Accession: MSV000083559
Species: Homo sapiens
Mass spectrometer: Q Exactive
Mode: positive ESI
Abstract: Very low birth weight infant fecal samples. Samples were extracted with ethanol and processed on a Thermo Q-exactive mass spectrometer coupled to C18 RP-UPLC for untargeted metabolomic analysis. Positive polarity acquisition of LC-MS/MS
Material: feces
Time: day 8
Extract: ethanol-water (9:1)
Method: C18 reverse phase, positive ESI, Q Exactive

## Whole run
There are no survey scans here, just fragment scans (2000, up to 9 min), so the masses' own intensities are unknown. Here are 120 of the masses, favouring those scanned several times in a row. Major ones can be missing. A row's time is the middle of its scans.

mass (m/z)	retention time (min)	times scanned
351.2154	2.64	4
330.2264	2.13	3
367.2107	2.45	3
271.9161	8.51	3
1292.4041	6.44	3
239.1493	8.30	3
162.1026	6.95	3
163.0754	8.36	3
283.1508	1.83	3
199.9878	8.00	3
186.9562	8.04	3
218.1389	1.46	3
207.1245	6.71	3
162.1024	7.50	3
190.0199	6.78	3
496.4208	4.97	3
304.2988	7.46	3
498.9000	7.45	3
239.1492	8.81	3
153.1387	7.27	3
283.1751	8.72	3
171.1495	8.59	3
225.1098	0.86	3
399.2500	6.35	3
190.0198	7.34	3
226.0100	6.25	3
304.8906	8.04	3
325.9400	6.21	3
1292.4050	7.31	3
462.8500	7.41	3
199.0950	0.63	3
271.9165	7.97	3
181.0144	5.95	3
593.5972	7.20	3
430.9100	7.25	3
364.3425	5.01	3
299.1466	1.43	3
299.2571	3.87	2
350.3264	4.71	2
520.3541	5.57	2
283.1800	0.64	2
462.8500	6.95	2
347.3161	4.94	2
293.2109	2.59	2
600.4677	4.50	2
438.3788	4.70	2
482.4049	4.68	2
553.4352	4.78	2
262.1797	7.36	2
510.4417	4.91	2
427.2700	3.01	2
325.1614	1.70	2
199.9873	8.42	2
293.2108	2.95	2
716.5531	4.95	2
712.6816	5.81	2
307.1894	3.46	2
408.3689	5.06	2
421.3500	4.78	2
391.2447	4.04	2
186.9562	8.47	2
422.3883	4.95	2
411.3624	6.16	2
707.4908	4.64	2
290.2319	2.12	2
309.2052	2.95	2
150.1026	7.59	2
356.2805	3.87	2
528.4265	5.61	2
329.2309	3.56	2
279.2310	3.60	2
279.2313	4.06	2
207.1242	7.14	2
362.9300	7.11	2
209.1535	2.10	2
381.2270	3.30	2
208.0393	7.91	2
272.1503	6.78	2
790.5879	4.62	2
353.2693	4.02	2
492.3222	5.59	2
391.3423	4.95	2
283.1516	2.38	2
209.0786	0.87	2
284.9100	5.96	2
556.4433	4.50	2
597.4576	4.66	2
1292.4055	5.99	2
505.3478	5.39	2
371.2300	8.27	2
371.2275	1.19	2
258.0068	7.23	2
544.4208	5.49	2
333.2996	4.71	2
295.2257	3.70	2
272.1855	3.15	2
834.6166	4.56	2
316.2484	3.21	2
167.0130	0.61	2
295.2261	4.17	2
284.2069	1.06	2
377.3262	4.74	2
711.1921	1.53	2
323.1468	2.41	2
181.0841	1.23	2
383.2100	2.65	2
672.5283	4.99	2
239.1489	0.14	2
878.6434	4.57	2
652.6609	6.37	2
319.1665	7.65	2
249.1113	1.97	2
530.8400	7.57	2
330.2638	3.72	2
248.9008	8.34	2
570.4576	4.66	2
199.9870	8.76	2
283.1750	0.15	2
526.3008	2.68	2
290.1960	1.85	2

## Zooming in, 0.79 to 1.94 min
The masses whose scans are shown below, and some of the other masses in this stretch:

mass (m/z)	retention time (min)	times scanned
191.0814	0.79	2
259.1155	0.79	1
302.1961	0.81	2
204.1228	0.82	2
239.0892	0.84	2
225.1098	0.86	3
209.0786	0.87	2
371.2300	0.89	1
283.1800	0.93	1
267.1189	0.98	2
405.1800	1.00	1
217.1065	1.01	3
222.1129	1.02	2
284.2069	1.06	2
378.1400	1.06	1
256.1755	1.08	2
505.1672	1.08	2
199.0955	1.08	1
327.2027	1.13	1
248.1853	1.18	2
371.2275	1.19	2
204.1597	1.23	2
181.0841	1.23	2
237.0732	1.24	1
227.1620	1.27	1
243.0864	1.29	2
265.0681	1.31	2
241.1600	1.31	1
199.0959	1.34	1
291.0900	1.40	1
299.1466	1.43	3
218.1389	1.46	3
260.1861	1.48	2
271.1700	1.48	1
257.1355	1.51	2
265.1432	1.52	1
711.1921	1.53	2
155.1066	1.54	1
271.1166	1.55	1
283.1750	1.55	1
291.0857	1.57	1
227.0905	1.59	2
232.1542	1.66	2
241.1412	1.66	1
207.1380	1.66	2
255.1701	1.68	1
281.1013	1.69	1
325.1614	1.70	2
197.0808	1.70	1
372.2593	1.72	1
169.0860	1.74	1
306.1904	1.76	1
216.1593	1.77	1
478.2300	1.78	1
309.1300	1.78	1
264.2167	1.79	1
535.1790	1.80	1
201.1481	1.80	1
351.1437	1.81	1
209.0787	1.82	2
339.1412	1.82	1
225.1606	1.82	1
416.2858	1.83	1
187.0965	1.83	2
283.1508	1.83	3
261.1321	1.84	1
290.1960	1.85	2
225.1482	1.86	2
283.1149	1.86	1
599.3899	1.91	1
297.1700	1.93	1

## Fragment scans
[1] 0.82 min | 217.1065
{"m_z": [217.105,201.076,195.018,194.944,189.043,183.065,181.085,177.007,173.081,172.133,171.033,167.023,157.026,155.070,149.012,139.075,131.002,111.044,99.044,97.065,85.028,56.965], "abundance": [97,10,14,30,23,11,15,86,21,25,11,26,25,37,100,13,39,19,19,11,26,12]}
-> Ion formula probably C9H14N4NaO+. This scan alone may not settle the call. Some main peaks are unassigned, so the spectrum may be mixed.

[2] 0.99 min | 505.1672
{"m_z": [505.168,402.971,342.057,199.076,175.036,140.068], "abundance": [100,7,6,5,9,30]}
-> Composition C23H30NaO11+; not identified further. Another ion of the same compound would help confirm this.

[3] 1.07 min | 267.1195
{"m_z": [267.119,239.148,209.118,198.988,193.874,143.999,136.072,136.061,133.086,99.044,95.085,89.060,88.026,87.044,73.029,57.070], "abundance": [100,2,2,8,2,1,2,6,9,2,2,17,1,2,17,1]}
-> Ion formula probably C12H20NaO5+. This scan alone may not settle the call.
Peak assignments: 57.070 C4H9+ | 73.029 C3H5O2+ | 87.044 C4H7O2+ | 89.060 C4H9O2+ | 95.085 C7H11+ | 99.044 C5H7O2+ | 133.086 C6H13O3+ | 209.118 C12H17O3+ | 267.119 C12H20NaO5+ precursor

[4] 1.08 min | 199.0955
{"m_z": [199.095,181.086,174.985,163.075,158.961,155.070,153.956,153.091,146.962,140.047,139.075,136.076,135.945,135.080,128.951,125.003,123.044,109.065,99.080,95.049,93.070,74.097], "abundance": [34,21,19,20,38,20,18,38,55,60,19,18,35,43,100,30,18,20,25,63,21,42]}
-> C10H15O4+; most likely C10H14O4 as [M+H]+. No structure assigned.

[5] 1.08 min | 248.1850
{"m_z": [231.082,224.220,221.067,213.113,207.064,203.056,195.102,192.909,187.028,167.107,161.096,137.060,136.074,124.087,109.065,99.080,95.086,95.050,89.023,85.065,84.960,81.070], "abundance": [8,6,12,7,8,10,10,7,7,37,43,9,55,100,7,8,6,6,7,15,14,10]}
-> Composition C12H26NO4+; not identified further. This scan alone may not settle the call.

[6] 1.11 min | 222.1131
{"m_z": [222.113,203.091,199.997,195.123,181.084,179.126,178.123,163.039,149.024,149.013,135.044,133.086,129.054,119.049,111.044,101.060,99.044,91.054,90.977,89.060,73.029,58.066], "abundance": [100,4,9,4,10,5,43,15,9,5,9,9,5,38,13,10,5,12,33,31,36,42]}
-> Ion formula probably C12H16NO3+.
Peak assignments: 58.066 C3H8N+ | 73.029 C3H5O2+ | 91.054 C7H7+ | 99.044 C5H7O2+ | 101.060 C5H9O2+ | 111.044 C6H7O2+ | 119.049 C8H7O+ | 129.054 C6H9O3+ (C6H7N lost) | 135.044 C8H7O2+ (C4H9NO lost) | 149.024 C8H5O3+ (C4H11N lost) | 163.039 C9H7O3+ (C3H9N lost) | 178.123 C11H16NO+ (CO2 lost) | 222.113 C12H16NO3+ precursor

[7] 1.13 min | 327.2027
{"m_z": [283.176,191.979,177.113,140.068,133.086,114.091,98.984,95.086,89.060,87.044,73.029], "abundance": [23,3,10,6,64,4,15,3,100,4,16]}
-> Tentatively heptaethylene glycol, OCCOCCOCCOCCOCCOCCOCCO (C14H30O8, [M+H]+).
Peak assignments: 73.029 C3H5O2+ | 87.044 C4H7O2+ | 89.060 C4H9O2+ | 133.086 C6H13O3+ | 177.113 C8H17O4+ | 283.176 C12H27O7+ (C2H4O lost)
Ranked candidates for C14H30O8 [M+H]+: heptaethylene glycol, OCCOCCOCCOCCOCCOCCOCCO 0.59 | other 0.41

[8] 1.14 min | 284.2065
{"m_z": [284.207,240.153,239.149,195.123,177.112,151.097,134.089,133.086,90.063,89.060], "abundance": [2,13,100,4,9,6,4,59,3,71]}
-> Tentatively 3,6,9,12,15-Pentaoxaheptadecan-1-ol, CCOCCOCCOCCOCCOCCO (C12H26O6, [M+NH4]+).
Peak assignments: 89.060 C4H9O2+ | 133.086 C6H13O3+ | 151.097 C6H15O4+ | 195.123 C8H19O5+ (C4H11NO lost) | 239.149 C10H23O6+ (C2H7N lost) | 284.207 C12H30NO6+ precursor
Ranked candidates for C12H26O6 [M+NH4]+: 3,6,9,12,15-Pentaoxaheptadecan-1-ol, CCOCCOCCOCCOCCOCCO 0.55 | other 0.45

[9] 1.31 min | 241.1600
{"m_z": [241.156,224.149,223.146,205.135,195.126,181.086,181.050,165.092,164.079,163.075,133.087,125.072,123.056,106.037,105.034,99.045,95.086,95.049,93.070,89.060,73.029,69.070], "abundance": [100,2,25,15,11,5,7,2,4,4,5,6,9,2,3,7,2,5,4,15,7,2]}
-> By mass alone: 95.086 C7H11+, 93.070 C7H9+, 69.070 C5H9+.

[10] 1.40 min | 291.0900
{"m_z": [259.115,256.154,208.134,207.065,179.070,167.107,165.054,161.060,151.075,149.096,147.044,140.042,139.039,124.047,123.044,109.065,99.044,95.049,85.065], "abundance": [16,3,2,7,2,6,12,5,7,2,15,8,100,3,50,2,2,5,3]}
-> Formula candidates: C12H19O6S+, score 0.35.

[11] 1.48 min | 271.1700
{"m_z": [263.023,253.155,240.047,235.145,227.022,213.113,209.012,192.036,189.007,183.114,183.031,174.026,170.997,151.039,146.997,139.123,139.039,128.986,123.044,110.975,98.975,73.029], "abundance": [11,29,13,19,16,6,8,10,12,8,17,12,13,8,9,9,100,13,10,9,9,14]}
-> By mass alone: 139.123 C8H15N2+, 73.029 C3H5O2+.

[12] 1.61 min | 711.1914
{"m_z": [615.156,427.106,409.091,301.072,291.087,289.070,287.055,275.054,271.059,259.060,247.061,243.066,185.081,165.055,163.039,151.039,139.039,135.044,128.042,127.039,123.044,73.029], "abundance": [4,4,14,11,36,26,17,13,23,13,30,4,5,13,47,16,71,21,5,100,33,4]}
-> C35H35O16+; most likely C35H34O16 as [M+H]+. No structure assigned. Likely class: Flavonoids.
Peak assignments: 73.029 C3H5O2+ | 123.044 C7H7O2+ | 127.039 C6H7O3+ | 135.044 C8H7O2+ | 139.039 C7H7O3+ | 151.039 C8H7O3+ | 163.039 C9H7O3+ | 165.055 C9H9O3+ | 185.081 C9H13O4+ | 243.066 C14H11O4+ | 247.061 C13H11O5+ | 259.060 C14H11O5+ | 271.059 C15H11O5+ | 275.054 C14H11O6+ | 287.055 C15H11O6+ | 289.070 C15H13O6+ | 291.087 C15H15O6+ | 301.072 C16H13O6+ | 409.091 C22H17O8+ | 427.106 C15H23O14+
Ranked candidates for C35H34O16 [M+H]+: Oc1cc(O)c2c(c1)OC(c1ccc(O)c(O)c1)C(OC1OCC(O)C(O)C1O)C2c1c(O)cc(O)c2c1OC(c1ccc(O)c(O)c1)C(O)C2 (in silico) 0.05 | Oc1cc(O)c2c(c1)OC(c1ccc(O)c(O)c1)C(O)C2c1c(O)cc(O)c2c1OC(c1ccc(O)c(O)c1)C(OC1OCC(O)C(O)C1O)C2 (in silico) 0.03 | Oc1cc(O)c2c(c1)OC(c1ccc(O)c(O)c1)C(O)C2c1c(OC2OCC(O)C(O)C2O)cc(O)c2c1OC(c1ccc(O)c(O)c1)C(O)C2 0.03 | other 0.89

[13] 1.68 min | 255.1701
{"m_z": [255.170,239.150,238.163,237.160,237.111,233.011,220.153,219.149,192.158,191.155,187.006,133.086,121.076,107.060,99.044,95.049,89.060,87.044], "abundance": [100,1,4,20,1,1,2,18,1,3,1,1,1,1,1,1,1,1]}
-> C13H23N2O3+; most likely C13H22N2O3 as [M+H]+. No structure assigned.
Peak assignments: 87.044 C4H7O2+ | 191.155 C12H19N2+ (CH2O2 + H2O lost) | 219.149 C13H19N2O+ (2 H2O lost) | 237.160 C13H21N2O2+ (H2O lost) | 255.170 C13H23N2O3+ precursor
Ranked candidates for C13H22N2O3 [M+H]+: O=C(O)CCCCCCCCC(O)c1cnc[nH]1 (in silico) 0.11 | other 0.89

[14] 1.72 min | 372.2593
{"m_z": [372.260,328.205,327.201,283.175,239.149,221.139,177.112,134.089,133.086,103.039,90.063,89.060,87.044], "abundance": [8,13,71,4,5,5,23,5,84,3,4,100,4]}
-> C16H38NO8+; most likely C16H34O8 as [M+NH4]+. No structure assigned. Likely class: Organooxygen compounds.
Peak assignments: 87.044 C4H7O2+ | 89.060 C4H9O2+ | 133.086 C6H13O3+ | 177.112 C8H17O4+ | 239.149 C10H23O6+ | 283.175 C12H27O7+ (C4H11NO lost) | 327.201 C14H31O8+ (C2H7N lost) | 372.260 C16H38NO8+ precursor

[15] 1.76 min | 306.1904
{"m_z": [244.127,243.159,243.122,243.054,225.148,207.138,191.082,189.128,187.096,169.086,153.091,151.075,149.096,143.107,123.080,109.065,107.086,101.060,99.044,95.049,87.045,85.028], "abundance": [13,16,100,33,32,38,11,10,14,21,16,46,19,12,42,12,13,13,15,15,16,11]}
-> C14H28NO6+; most likely C14H24O6 as [M+NH4]+. No structure assigned.
Peak assignments: 85.028 C4H5O2+ | 87.045 C4H7O2+ | 95.049 C6H7O+ | 99.044 C5H7O2+ | 101.060 C5H9O2+ | 107.086 C8H11+ | 109.065 C7H9O+ | 123.080 C8H11O+ | 143.107 C8H15O2+ | 149.096 C10H13O+ | 151.075 C9H11O2+ | 153.091 C9H13O2+ | 187.096 C9H15O4+ | 189.128 C13H17O+ | 207.138 C13H19O2+ | 225.148 C13H21O3+ | 243.122 C12H19O5+ | 243.159 C13H23O4+ (CH5NO2 lost)

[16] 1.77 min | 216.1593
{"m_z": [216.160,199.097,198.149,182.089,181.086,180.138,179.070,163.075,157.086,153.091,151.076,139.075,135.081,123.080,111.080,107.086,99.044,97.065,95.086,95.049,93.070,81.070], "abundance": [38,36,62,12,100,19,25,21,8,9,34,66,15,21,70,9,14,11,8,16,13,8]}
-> C11H22NO3+; most likely C11H21NO3 as [M+H]+. No structure assigned.
Peak assignments: 81.070 C6H9+ | 93.070 C7H9+ | 95.049 C6H7O+ | 95.086 C7H11+ | 97.065 C6H9O+ | 99.044 C5H7O2+ | 107.086 C8H11+ | 111.080 C7H11O+ | 123.080 C8H11O+ | 135.081 C9H11O+ | 139.075 C8H11O2+ | 153.091 C9H13O2+ | 157.086 C8H13O3+ (C3H9N lost) | 180.138 C11H18NO+ (2 H2O lost) | 198.149 C11H20NO2+ (H2O lost) | 216.160 C11H22NO3+ precursor

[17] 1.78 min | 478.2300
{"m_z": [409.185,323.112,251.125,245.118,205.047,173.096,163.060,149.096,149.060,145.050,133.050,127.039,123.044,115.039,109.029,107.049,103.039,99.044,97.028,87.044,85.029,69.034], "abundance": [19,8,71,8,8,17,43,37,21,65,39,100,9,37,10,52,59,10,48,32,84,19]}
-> C21H36NO11+; most likely C21H32O11 as [M+NH4]+. No structure assigned.
Peak assignments: 69.034 C4H5O+ | 85.029 C4H5O2+ | 87.044 C4H7O2+ | 97.028 C5H5O2+ | 99.044 C5H7O2+ | 103.039 C4H7O3+ | 107.049 C7H7O+ | 109.029 C6H5O2+ | 115.039 C5H7O3+ | 123.044 C7H7O2+ | 127.039 C6H7O3+ | 133.050 C5H9O4+ | 145.050 C6H9O4+ | 149.060 C9H9O2+ | 149.096 C10H13O+ | 163.060 C6H11O5+ | 173.096 C12H13O+ | 245.118 C15H17O3+

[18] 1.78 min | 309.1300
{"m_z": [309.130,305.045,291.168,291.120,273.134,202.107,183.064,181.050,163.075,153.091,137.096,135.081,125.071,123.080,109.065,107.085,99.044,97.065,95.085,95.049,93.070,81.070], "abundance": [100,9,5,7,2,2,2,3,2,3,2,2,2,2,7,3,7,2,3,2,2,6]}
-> C14H22NaO6+; most likely C14H22O6 as [M+Na]+. No structure assigned. This scan alone may not settle the call.
Peak assignments: 81.070 C6H9+ | 93.070 C7H9+ | 95.049 C6H7O+ | 95.085 C7H11+ | 97.065 C6H9O+ | 99.044 C5H7O2+ | 107.085 C8H11+ | 109.065 C7H9O+ | 123.080 C8H11O+ | 135.081 C9H11O+ | 137.096 C9H13O+ | 153.091 C9H13O2+ | 163.075 C10H11O2+ | 181.050 C9H9O4+ | 273.134 C13H21O6+ (CHNa lost) | 291.120 C14H20NaO5+ (H2O lost) | 309.130 C14H22NaO6+ precursor

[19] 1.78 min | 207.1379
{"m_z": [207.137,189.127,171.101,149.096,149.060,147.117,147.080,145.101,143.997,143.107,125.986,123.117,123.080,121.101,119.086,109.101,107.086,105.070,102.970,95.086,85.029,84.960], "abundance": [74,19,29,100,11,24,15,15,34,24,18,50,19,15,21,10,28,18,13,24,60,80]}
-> C13H19O2+; most likely C13H18O2 as [M+H]+. No structure assigned.
Peak assignments: 85.029 C4H5O2+ | 95.086 C7H11+ | 105.070 C8H9+ | 107.086 C8H11+ | 109.101 C8H13+ (C5H6O2 lost) | 119.086 C9H11+ (C4H8O2 lost) | 121.101 C9H13+ (C4H6O2 lost) | 123.080 C8H11O+ (C5H8O lost) | 123.117 C9H15+ (C4H4O2 lost) | 143.107 C8H15O2+ (C5H4 lost) | 145.101 C11H13+ (C2H6O2 lost) | 147.080 C10H11O+ (C3H8O lost) | 147.117 C11H15+ (C2H4O2 lost) | 149.060 C9H9O2+ (C4H10 lost) | 149.096 C10H13O+ (C3H6O lost) | 189.127 C13H17O+ (H2O lost) | 207.137 C13H19O2+ precursor

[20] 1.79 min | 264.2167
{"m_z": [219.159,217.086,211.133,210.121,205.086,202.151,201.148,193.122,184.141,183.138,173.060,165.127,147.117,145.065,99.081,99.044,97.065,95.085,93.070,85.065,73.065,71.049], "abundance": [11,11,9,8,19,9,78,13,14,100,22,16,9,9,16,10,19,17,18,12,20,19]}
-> C13H30NO4+; most likely C13H26O4 as [M+NH4]+. No structure assigned.
Peak assignments: 71.049 C4H7O+ | 73.065 C4H9O+ | 85.065 C5H9O+ | 93.070 C7H9+ | 95.085 C7H11+ | 97.065 C6H9O+ | 99.044 C5H7O2+ | 99.081 C6H11O+ | 147.117 C11H15+ | 165.127 C11H17O+ | 183.138 C11H19O2+ | 201.148 C11H21O3+ | 219.159 C11H23O4+ (C2H7N lost)

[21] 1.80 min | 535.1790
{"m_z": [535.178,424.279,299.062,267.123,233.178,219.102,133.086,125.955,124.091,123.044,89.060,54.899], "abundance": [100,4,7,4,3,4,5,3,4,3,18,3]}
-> Ion formula probably C24H32NaO12+.
Peak assignments: 89.060 C4H9O2+ | 123.044 C7H7O2+ | 133.086 C6H13O3+ | 219.102 C13H15O3+ | 267.123 C14H19O5+ | 299.062 C9H15O11+ | 535.178 C24H32NaO12+ precursor

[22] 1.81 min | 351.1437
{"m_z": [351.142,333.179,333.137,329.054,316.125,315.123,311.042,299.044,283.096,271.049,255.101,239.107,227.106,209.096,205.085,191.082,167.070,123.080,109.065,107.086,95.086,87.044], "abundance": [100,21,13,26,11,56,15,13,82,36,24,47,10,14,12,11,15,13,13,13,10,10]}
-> Mass differences fit 2 H2O to 315.123, C6H10O4 to 205.085. Formula candidates: C18H23O7+, score 0.76. If right, neutral C18H22O7, [M+H]+. If C18H23O7+: assigned ions: 315.123 C18H19O5+, 283.096 C17H15O4+, 255.101 C16H15O3+, 239.107 C16H15O2+, 227.106 C15H15O2+, 209.096 C15H13O+, 205.085 C12H13O3+, 167.070 C9H11O3+, 123.080 C8H11O+, 109.065 C7H9O+, 107.086 C8H11+, 95.086 C7H11+, 87.044 C4H7O2+.

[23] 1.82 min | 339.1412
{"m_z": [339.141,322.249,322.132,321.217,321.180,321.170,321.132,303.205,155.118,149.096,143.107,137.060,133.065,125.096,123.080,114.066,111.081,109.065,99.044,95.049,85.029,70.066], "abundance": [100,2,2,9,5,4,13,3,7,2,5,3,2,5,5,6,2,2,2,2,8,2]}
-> Mass differences fit H2O to 321.132. By mass alone: 143.107 C8H15O2+, 109.065 C7H9O+, 85.029 C4H5O2+, 70.066 C4H8N+. Possible markers: 70.066 (proline immonium).

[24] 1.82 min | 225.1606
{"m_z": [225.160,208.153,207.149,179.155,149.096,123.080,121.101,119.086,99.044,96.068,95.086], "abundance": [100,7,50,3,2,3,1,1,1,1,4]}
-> C12H21N2O2+; most likely C12H20N2O2 as [M+H]+. No structure assigned.
Peak assignments: 95.086 C7H11+ | 123.080 C8H11O+ | 179.155 C11H19N2+ (CH2O2 lost) | 207.149 C12H19N2O+ (H2O lost) | 225.160 C12H21N2O2+ precursor
Ranked candidates for C12H20N2O2 [M+H]+: 8-(1-methylimidazol-2-yl)octanoic acid, Cn1ccnc1CCCCCCCC(=O)O 0.15 | other 0.85

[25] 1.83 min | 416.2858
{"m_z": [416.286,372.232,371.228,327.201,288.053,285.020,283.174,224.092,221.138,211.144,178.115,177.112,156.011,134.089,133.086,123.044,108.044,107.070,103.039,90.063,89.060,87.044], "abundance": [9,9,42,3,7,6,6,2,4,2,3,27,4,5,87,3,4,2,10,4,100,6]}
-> C18H42NO9+; most likely C18H38O9 as [M+NH4]+. No structure assigned. Likely class: Organooxygen compounds.
Peak assignments: 87.044 C4H7O2+ | 89.060 C4H9O2+ | 103.039 C4H7O3+ | 133.086 C6H13O3+ | 177.112 C8H17O4+ | 283.174 C12H27O7+ | 371.228 C16H35O9+ (C2H7N lost) | 416.286 C18H42NO9+ precursor
Ranked candidates for C18H38O9 [M+NH4]+: 3,6,9,12,15,18,21,24-octaoxahexacosan-1-ol, CCOCCOCCOCCOCCOCCOCCOCCOCCO 0.41 | other 0.59

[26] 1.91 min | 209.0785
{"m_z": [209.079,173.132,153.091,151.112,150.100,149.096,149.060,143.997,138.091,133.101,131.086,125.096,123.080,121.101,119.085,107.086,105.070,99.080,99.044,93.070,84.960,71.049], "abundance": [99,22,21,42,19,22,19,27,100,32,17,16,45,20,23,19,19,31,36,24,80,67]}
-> Composition C9H14NaO4+; not identified further. Another ion of the same compound would help confirm this.

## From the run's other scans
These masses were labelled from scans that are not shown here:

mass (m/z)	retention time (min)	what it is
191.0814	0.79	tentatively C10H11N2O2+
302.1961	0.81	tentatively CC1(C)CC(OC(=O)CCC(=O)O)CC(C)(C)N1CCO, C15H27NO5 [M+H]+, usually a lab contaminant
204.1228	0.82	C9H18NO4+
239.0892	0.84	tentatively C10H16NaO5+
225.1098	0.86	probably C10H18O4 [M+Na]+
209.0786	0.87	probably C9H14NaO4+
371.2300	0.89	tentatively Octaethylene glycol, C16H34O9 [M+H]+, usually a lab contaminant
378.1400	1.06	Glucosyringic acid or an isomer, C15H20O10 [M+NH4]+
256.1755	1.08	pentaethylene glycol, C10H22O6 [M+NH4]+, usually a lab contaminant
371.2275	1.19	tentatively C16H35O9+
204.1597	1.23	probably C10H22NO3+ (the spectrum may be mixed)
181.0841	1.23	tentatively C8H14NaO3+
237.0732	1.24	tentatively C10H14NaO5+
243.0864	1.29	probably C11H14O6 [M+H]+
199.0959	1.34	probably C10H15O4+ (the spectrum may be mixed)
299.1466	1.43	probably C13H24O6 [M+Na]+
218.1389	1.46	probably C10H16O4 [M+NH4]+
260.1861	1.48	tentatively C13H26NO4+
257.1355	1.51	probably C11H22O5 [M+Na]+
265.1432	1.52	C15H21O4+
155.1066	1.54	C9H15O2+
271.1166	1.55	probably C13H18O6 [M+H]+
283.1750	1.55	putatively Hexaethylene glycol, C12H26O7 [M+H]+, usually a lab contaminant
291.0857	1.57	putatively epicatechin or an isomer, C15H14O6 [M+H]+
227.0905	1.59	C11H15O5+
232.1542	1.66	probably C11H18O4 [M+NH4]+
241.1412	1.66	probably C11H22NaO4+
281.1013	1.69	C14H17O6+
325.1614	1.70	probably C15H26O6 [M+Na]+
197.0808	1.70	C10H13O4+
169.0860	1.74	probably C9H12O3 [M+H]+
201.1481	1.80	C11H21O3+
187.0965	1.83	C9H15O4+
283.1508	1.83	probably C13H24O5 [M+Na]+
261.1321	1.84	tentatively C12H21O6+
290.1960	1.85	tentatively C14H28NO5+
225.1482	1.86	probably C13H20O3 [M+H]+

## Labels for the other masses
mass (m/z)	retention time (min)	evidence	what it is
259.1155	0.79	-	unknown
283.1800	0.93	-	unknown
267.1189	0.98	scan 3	tentatively C12H20NaO5+
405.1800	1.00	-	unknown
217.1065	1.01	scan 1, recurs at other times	tentatively C9H14N4NaO+ (the spectrum may be mixed) (perhaps background, or a peak's tail)
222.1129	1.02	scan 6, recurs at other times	tentatively C12H16NO3+ (perhaps background, or a peak's tail)
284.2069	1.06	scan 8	tentatively 3,6,9,12,15-Pentaoxaheptadecan-1-ol, C12H26O6 [M+NH4]+, usually a lab contaminant
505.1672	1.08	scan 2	probably C23H30NaO11+
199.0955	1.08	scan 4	probably C10H14O4 [M+H]+
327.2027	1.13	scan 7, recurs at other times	tentatively heptaethylene glycol, C14H30O8 [M+H]+, usually a lab contaminant (perhaps background, or a peak's tail)
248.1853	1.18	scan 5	probably C12H26NO4+
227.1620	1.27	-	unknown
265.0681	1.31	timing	probably [M+Na]+ of the molecule that gives 243.0864 (C11H14O6)
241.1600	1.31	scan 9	unknown
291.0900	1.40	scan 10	unknown
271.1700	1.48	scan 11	unknown
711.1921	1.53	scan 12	probably C35H34O16 [M+H]+
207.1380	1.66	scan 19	probably C13H18O2 [M+H]+
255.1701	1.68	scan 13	probably C13H22N2O3 [M+H]+
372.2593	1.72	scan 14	probably C16H34O8 [M+NH4]+, in a PEG-type series, so probably a contaminant
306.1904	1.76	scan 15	probably C14H24O6 [M+NH4]+
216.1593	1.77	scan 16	probably C11H21NO3 [M+H]+
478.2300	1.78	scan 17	probably C21H32O11 [M+NH4]+
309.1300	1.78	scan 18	probably C14H22O6 [M+Na]+
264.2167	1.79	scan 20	probably C13H26O4 [M+NH4]+
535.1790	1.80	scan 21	tentatively C24H32NaO12+
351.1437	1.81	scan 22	unknown
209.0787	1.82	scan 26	probably C9H14NaO4+
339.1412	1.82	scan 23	unknown
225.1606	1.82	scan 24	probably C12H20N2O2 [M+H]+
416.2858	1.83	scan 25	probably C18H38O9 [M+NH4]+, in a PEG-type series, so probably a contaminant
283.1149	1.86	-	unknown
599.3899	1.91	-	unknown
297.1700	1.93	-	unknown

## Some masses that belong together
- At 1.29 min, 2 masses probably come from one molecule, C11H14O6: 243.0864 [M+H]+ and 265.0681 [M+Na]+.